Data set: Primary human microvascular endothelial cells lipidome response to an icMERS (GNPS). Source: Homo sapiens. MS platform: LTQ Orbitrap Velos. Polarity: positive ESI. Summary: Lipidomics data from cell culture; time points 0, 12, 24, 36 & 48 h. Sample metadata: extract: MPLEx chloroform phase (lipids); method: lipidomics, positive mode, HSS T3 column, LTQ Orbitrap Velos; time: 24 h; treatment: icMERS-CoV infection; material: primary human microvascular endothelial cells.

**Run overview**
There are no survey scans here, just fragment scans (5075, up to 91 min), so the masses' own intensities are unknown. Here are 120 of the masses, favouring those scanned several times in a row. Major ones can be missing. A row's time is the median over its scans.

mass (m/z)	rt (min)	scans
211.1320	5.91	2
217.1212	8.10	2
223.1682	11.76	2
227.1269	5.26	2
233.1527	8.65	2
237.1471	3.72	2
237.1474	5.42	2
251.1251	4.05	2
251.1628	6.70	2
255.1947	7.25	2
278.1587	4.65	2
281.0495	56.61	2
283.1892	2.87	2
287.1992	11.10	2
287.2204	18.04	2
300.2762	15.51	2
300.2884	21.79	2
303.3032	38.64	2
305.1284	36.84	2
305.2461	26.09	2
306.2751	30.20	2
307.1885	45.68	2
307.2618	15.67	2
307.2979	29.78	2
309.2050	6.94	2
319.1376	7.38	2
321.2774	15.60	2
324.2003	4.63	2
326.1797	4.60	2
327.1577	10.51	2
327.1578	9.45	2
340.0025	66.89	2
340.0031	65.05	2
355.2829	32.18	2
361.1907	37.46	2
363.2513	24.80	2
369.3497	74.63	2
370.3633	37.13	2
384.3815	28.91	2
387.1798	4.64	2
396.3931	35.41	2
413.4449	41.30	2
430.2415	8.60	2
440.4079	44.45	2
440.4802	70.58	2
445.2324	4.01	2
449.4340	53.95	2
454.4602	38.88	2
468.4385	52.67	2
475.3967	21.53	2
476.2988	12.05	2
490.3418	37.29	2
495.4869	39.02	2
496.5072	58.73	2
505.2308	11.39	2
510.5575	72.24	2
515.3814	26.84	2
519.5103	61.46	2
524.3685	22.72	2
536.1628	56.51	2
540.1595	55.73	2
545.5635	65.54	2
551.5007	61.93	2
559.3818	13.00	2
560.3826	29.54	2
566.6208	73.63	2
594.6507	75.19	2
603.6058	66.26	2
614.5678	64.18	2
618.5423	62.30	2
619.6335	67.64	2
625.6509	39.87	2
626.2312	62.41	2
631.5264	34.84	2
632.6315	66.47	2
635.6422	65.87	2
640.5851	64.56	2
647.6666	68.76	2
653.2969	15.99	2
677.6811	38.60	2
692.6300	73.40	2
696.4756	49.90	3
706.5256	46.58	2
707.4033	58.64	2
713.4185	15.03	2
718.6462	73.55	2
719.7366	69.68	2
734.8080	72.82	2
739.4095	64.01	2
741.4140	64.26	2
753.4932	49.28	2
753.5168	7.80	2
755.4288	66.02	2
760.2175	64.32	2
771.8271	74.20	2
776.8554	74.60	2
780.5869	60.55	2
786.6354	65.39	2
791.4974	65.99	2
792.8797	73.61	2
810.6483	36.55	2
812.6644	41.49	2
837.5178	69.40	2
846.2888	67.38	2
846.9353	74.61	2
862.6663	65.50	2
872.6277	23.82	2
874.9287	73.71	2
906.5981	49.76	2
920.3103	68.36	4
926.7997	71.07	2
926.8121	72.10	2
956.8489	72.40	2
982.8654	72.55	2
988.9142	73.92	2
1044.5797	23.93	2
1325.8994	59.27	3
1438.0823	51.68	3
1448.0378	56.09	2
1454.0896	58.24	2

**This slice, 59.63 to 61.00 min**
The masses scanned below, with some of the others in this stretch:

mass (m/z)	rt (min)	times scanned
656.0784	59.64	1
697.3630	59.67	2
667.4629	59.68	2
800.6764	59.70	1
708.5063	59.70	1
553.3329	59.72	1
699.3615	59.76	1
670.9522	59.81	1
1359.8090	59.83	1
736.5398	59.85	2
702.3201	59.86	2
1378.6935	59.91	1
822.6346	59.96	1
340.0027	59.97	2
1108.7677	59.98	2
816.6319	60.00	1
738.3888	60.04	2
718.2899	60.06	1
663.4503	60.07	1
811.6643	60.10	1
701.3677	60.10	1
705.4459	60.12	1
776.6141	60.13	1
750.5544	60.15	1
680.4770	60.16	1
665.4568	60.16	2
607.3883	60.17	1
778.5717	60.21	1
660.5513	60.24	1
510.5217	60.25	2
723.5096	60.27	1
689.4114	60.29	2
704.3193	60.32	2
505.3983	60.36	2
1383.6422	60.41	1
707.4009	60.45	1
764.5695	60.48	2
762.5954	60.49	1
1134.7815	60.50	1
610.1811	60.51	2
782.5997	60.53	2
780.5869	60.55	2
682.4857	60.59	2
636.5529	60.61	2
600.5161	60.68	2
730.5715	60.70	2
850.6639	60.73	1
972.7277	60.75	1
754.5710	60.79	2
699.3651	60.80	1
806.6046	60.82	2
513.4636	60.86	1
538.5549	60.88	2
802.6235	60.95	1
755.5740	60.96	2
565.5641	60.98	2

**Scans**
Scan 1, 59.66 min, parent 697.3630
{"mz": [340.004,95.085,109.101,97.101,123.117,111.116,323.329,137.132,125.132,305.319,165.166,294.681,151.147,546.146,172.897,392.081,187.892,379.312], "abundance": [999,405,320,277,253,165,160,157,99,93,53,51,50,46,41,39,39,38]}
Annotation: Low-mass fragments fit 137.132 C10H17+, 125.132 C9H17+, 123.117 C9H15+, 111.116 C8H15+, 109.101 C8H13+, 97.101 C7H13+, 95.085 C7H11+.

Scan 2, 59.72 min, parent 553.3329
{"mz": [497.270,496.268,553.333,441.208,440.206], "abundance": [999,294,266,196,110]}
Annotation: Losses from the precursor: C4H8 to 497.270. Formula candidates: C28H50NaO9+, score 0.21.

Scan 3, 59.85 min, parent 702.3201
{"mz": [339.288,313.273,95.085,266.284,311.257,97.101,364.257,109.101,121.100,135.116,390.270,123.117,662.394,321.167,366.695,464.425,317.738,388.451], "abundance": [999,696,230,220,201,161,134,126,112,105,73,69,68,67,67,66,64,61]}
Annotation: Low-mass fragments fit 135.116 C10H15+, 123.117 C9H15+, 121.100 C9H13+, 109.101 C8H13+, 97.101 C7H13+, 95.085 C7H11+. Formula candidates: C35H48N3O12+, score 0.13.

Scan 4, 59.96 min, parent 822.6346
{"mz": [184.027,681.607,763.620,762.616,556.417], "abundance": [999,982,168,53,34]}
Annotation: Likely formula C48H88NO7P ([M+H]+, ion C48H89NO7P+). This scan alone may not settle the call. (p = 0.75).
Assigned peaks:
m/z 184.027 C8H9O3P+•
m/z 762.616 C46H85NO5P+
m/z 763.620 C46H86NO5P+•

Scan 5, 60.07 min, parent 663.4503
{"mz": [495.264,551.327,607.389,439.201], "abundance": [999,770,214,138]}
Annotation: Likely Tris(2,4-di-tert-butylphenyl)phosphate, CC(C)(C)c1ccc(OP(=O)(Oc2ccc(C(C)(C)C)cc2C(C)(C)C)Oc2ccc(C(C)(C)C)cc2C(C)(C)C)c(C(C)(C)C)c1 or a close isomer (C42H63O4P, [M+H]+). (p = 0.75). Likely class: Organic phosphoric acids and derivatives.
Chance of each structure for C42H63O4P [M+H]+:
Tris(2,4-di-tert-butylphenyl)phosphate, CC(C)(C)c1ccc(OP(=O)(Oc2ccc(C(C)(C)C)cc2C(C)(C)C)Oc2ccc(C(C)(C)C)cc2C(C)(C)C)c(C(C)(C)C)c1, p=0.40
tris(3,5-ditert-butylphenyl) phosphate, CC(C)(C)c1cc(OP(=O)(Oc2cc(C(C)(C)C)cc(C(C)(C)C)c2)Oc2cc(C(C)(C)C)cc(C(C)(C)C)c2)cc(C(C)(C)C)c1, p=0.04
something else, p=0.56
Assigned peaks:
m/z 439.201 C26H32O4P+
m/z 495.264 C30H40O4P+
m/z 551.327 C34H48O4P+
m/z 607.389 C38H56O4P+

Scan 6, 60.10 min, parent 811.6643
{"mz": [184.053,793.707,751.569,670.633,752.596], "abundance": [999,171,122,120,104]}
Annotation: The ion is C47H92N2O6P+. This scan alone may not settle the call.

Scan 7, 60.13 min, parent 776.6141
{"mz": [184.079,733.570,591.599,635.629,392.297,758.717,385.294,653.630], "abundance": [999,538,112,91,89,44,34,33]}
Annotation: Best ion formula, uncertain: C43H87NO8P+. This scan alone may not settle the call. Much of the strong signal is not assigned to this ion.

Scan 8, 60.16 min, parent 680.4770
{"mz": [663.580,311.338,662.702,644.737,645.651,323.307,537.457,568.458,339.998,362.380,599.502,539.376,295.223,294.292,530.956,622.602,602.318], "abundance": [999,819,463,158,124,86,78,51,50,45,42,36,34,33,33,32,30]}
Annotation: Best ion formula, uncertain: C42H67NO4P+. This ion alone may not settle the call. Much of the strong signal is not assigned to this ion.

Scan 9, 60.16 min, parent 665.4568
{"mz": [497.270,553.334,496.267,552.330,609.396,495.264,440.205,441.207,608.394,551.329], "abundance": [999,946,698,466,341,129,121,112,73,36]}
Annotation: Best ion formula, uncertain: C42H64O4P+. What was isolated is the M+2 isotope of that ion.

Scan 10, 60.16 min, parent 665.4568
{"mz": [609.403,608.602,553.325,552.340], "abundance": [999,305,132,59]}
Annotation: [M+H]+ of C42H63O4P; best candidate, uncertain: Tris(2,4-di-tert-butylphenyl)phosphate, CC(C)(C)c1ccc(OP(=O)(Oc2ccc(C(C)(C)C)cc2C(C)(C)C)Oc2ccc(C(C)(C)C)cc2C(C)(C)C)c(C(C)(C)C)c1. What was isolated is the M+2 isotope of that ion. (p = 0.65)

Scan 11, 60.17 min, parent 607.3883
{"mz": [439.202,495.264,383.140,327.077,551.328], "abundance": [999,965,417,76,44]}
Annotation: Likely formula C38H55O4P ([M+H]+, ion C38H56O4P+). (p = 0.87). Likely class: Organic phosphoric acids and derivatives.
Chance of each structure for C38H55O4P [M+H]+:
CC(C)(C)c1ccc(OP(=O)(Oc2ccc(C(C)(C)C)cc2C(C)(C)C)Oc2ccc(C(C)(C)C)cc2C(C)(C)C)cc1 (in silico), p=0.16
(2-tert-butylphenyl) bis(2,4-ditert-butylphenyl) phosphate, CC(C)(C)c1ccc(OP(=O)(Oc2ccccc2C(C)(C)C)Oc2ccc(C(C)(C)C)cc2C(C)(C)C)c(C(C)(C)C)c1, p=0.04
something else, p=0.80
Assigned peaks:
m/z 327.077 C18H16O4P+
m/z 383.140 C22H24O4P+
m/z 439.202 C26H32O4P+
m/z 495.264 C30H40O4P+
m/z 551.328 C34H48O4P+

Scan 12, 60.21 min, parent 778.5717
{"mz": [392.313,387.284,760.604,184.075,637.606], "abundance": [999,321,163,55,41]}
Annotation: The ion is C45H81NO7P+. This scan alone may not settle the call.

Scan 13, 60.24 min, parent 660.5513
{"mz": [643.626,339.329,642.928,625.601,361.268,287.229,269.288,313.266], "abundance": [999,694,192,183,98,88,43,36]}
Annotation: Best ion formula, uncertain: C41H74NO5+. This scan alone may not settle the call. Much of the strong signal is not assigned to this ion.

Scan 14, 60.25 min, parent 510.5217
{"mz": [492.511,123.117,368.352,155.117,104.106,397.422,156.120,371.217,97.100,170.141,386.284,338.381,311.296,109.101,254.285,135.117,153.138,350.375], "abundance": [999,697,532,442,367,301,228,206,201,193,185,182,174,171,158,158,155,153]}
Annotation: The ion is C33H68NO2+. (p = 0.92).
Assigned peaks:
m/z 97.100 C7H13+
m/z 104.106 C5H14NO+
m/z 109.101 C8H13+
m/z 123.117 C9H15+
m/z 135.117 C10H15+
m/z 368.352 C23H46NO2+
m/z 492.511 C33H66NO+

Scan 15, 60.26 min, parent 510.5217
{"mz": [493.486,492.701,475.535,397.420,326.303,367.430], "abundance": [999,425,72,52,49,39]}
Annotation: Best ion formula, uncertain: C33H68NO2+.

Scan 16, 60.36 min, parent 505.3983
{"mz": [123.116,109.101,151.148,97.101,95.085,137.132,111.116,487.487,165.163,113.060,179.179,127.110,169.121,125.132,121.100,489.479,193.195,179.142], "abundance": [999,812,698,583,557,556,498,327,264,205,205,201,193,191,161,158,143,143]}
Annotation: Low-mass fragments fit 165.163 C12H21+, 151.148 C11H19+, 137.132 C10H17+, 125.132 C9H17+, 123.116 C9H15+, 121.100 C9H13+, 113.060 C6H9O2+, 111.116 C8H15+, 109.101 C8H13+, 97.101 C7H13+, 95.085 C7H11+. Formula candidates: C28H58O5P+, score 0.10.

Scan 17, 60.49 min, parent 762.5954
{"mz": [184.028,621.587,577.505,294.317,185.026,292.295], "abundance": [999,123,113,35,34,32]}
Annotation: Tentatively the lipid PC 34:0 (C42H84NO8P, [M+H]+). This scan alone may not settle the call. (p = 0.66).
Assigned peaks:
m/z 184.028 C8H9O3P+•
m/z 577.505 C36H67NO4+•

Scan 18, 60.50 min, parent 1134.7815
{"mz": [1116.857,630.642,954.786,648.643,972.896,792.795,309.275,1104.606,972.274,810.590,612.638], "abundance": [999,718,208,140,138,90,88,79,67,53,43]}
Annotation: Best ion formula, uncertain: C60H112NO18+. This scan alone may not settle the call.

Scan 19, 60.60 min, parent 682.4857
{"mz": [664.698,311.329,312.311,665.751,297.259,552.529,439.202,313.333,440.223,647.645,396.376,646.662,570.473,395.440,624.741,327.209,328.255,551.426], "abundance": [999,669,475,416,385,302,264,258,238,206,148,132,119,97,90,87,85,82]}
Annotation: Best ion formula, uncertain: C38H68NO9+.

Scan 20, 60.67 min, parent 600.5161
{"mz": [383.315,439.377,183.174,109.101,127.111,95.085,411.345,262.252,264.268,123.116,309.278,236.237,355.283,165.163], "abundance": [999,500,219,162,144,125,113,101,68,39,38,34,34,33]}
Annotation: triacylglycerol; TG 32:0; C35H66O6; [M+NH4]+.
Assigned peaks:
m/z 95.085 C7H11+
m/z 109.101 C8H13+
m/z 127.111 C8H15O+
m/z 183.174 C12H23O+
m/z 262.252 C18H32N+
m/z 264.268 C18H34N+
m/z 383.315 C23H43O4+
m/z 411.345 C25H47O4+
m/z 439.377 C27H51O4+

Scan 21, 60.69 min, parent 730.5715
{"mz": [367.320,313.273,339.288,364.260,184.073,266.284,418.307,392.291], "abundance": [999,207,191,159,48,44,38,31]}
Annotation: The ion is C41H81NO7P+. (p = 0.99). Likely class: Glycerophospholipids.
Assigned peaks:
m/z 184.073 C5H15NO4P+
m/z 266.284 C18H36N+
m/z 313.273 C19H37O3+
m/z 339.288 C21H39O3+
m/z 364.260 C18H39NO4P+
m/z 367.320 C23H43O3+

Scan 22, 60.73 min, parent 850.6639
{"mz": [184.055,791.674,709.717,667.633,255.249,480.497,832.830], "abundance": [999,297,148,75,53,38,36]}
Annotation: Best ion formula, uncertain: C50H93NO7P+. This scan alone may not settle the call. Much of the strong signal is not assigned to this ion.

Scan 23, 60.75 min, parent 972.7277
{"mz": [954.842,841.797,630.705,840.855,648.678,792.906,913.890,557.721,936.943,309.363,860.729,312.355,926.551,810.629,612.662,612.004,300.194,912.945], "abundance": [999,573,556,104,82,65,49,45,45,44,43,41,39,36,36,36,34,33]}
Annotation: Best ion formula, uncertain: C54H102NO13+. This scan alone may not settle the call. Much of the strong signal is not assigned to this ion.

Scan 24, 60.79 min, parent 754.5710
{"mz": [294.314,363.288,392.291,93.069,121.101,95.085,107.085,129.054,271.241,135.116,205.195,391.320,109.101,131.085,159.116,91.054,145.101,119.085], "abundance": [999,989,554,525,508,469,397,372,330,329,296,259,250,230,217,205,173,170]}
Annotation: The ion is C43H81NO7P+. (p = 1.00). Likely class: Glycerophospholipids.
Assigned peaks:
m/z 91.054 C7H7+
m/z 93.069 C7H9+
m/z 95.085 C7H11+
m/z 107.085 C8H11+
m/z 109.101 C8H13+
m/z 119.085 C9H11+
m/z 121.101 C9H13+
m/z 129.054 C6H9O3+
m/z 131.085 C10H11+
m/z 135.116 C10H15+
m/z 145.101 C11H13+
m/z 159.116 C12H15+
m/z 205.195 C15H25+
m/z 271.241 C20H31+
m/z 294.314 C20H40N+
m/z 363.288 C23H39O3+
m/z 391.320 C25H43O3+
m/z 392.291 C20H43NO4P+

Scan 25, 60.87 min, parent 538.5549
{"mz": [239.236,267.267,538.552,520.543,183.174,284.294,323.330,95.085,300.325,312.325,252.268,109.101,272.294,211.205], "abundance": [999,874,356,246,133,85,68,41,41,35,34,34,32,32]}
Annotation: Likely formula C35H71NO2 ([M+H]+, ion C35H72NO2+). (p = 0.77).
Assigned peaks:
m/z 95.085 C7H11+
m/z 183.174 C12H23O+
m/z 239.236 C16H31O+
m/z 267.267 C18H35O+
m/z 284.294 C18H38NO+
m/z 300.325 C19H42NO+
m/z 323.330 C22H43O+
m/z 520.543 C35H70NO+
m/z 538.552 C35H72NO2+ precursor

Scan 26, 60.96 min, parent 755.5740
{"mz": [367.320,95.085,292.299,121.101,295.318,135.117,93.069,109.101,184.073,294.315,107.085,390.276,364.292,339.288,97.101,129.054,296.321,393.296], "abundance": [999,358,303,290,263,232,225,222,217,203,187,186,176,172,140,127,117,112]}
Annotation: Best ion formula, uncertain: C43H81NO7P+. What was isolated is the M+1 isotope of that ion. (p = 0.72)

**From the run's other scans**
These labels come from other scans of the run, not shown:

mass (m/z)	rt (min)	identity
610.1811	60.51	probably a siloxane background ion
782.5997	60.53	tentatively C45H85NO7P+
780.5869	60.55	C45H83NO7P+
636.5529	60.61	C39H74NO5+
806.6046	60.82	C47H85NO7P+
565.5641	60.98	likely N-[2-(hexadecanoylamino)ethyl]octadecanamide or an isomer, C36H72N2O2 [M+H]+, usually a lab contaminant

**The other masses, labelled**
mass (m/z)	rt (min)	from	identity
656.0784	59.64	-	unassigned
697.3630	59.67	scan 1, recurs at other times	unassigned (perhaps background, or a peak's tail)
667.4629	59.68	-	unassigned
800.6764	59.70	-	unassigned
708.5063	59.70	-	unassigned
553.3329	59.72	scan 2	unassigned
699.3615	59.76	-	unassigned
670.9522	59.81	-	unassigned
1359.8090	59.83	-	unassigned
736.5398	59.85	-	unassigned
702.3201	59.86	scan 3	unassigned
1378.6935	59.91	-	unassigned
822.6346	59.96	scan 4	probably C48H88NO7P [M+H]+
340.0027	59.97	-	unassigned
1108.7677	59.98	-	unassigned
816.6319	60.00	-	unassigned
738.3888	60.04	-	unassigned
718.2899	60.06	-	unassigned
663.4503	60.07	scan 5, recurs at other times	likely Tris(2,4-di-tert-butylphenyl)phosphate or an isomer, C42H63O4P [M+H]+, usually a lab contaminant (perhaps background, or a peak's tail)
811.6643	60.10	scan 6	probably C47H92N2O6P+
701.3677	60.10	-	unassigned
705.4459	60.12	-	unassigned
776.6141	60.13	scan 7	tentatively C43H87NO8P+ (the spectrum may be mixed)
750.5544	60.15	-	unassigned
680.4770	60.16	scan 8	tentatively C42H67NO4P+ (the spectrum may be mixed)
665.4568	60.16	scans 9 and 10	perhaps an isotope peak of C42H64O4P+
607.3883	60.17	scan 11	probably C38H55O4P [M+H]+
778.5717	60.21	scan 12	probably C45H81NO7P+
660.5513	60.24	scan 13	tentatively C41H74NO5+ (the spectrum may be mixed)
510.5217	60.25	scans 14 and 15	C33H68NO2+
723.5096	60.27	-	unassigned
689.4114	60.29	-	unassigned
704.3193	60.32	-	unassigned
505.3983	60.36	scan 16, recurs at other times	unassigned (perhaps background, or a peak's tail)
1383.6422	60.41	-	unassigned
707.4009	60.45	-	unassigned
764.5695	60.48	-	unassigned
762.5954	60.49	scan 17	tentatively PC 34:0, C42H84NO8P [M+H]+
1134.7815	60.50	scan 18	tentatively C60H112NO18+
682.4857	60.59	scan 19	tentatively C38H68NO9+
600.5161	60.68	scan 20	TG 32:0, C35H66O6 [M+NH4]+
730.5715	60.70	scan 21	C41H81NO7P+
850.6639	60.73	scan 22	tentatively C50H93NO7P+ (the spectrum may be mixed)
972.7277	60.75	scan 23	tentatively C54H102NO13+ (the spectrum may be mixed)
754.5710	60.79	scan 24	C43H81NO7P+
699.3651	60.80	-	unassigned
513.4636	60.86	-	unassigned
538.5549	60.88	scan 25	probably C35H71NO2 [M+H]+
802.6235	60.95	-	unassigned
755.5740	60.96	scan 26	perhaps an isotope peak of C43H81NO7P+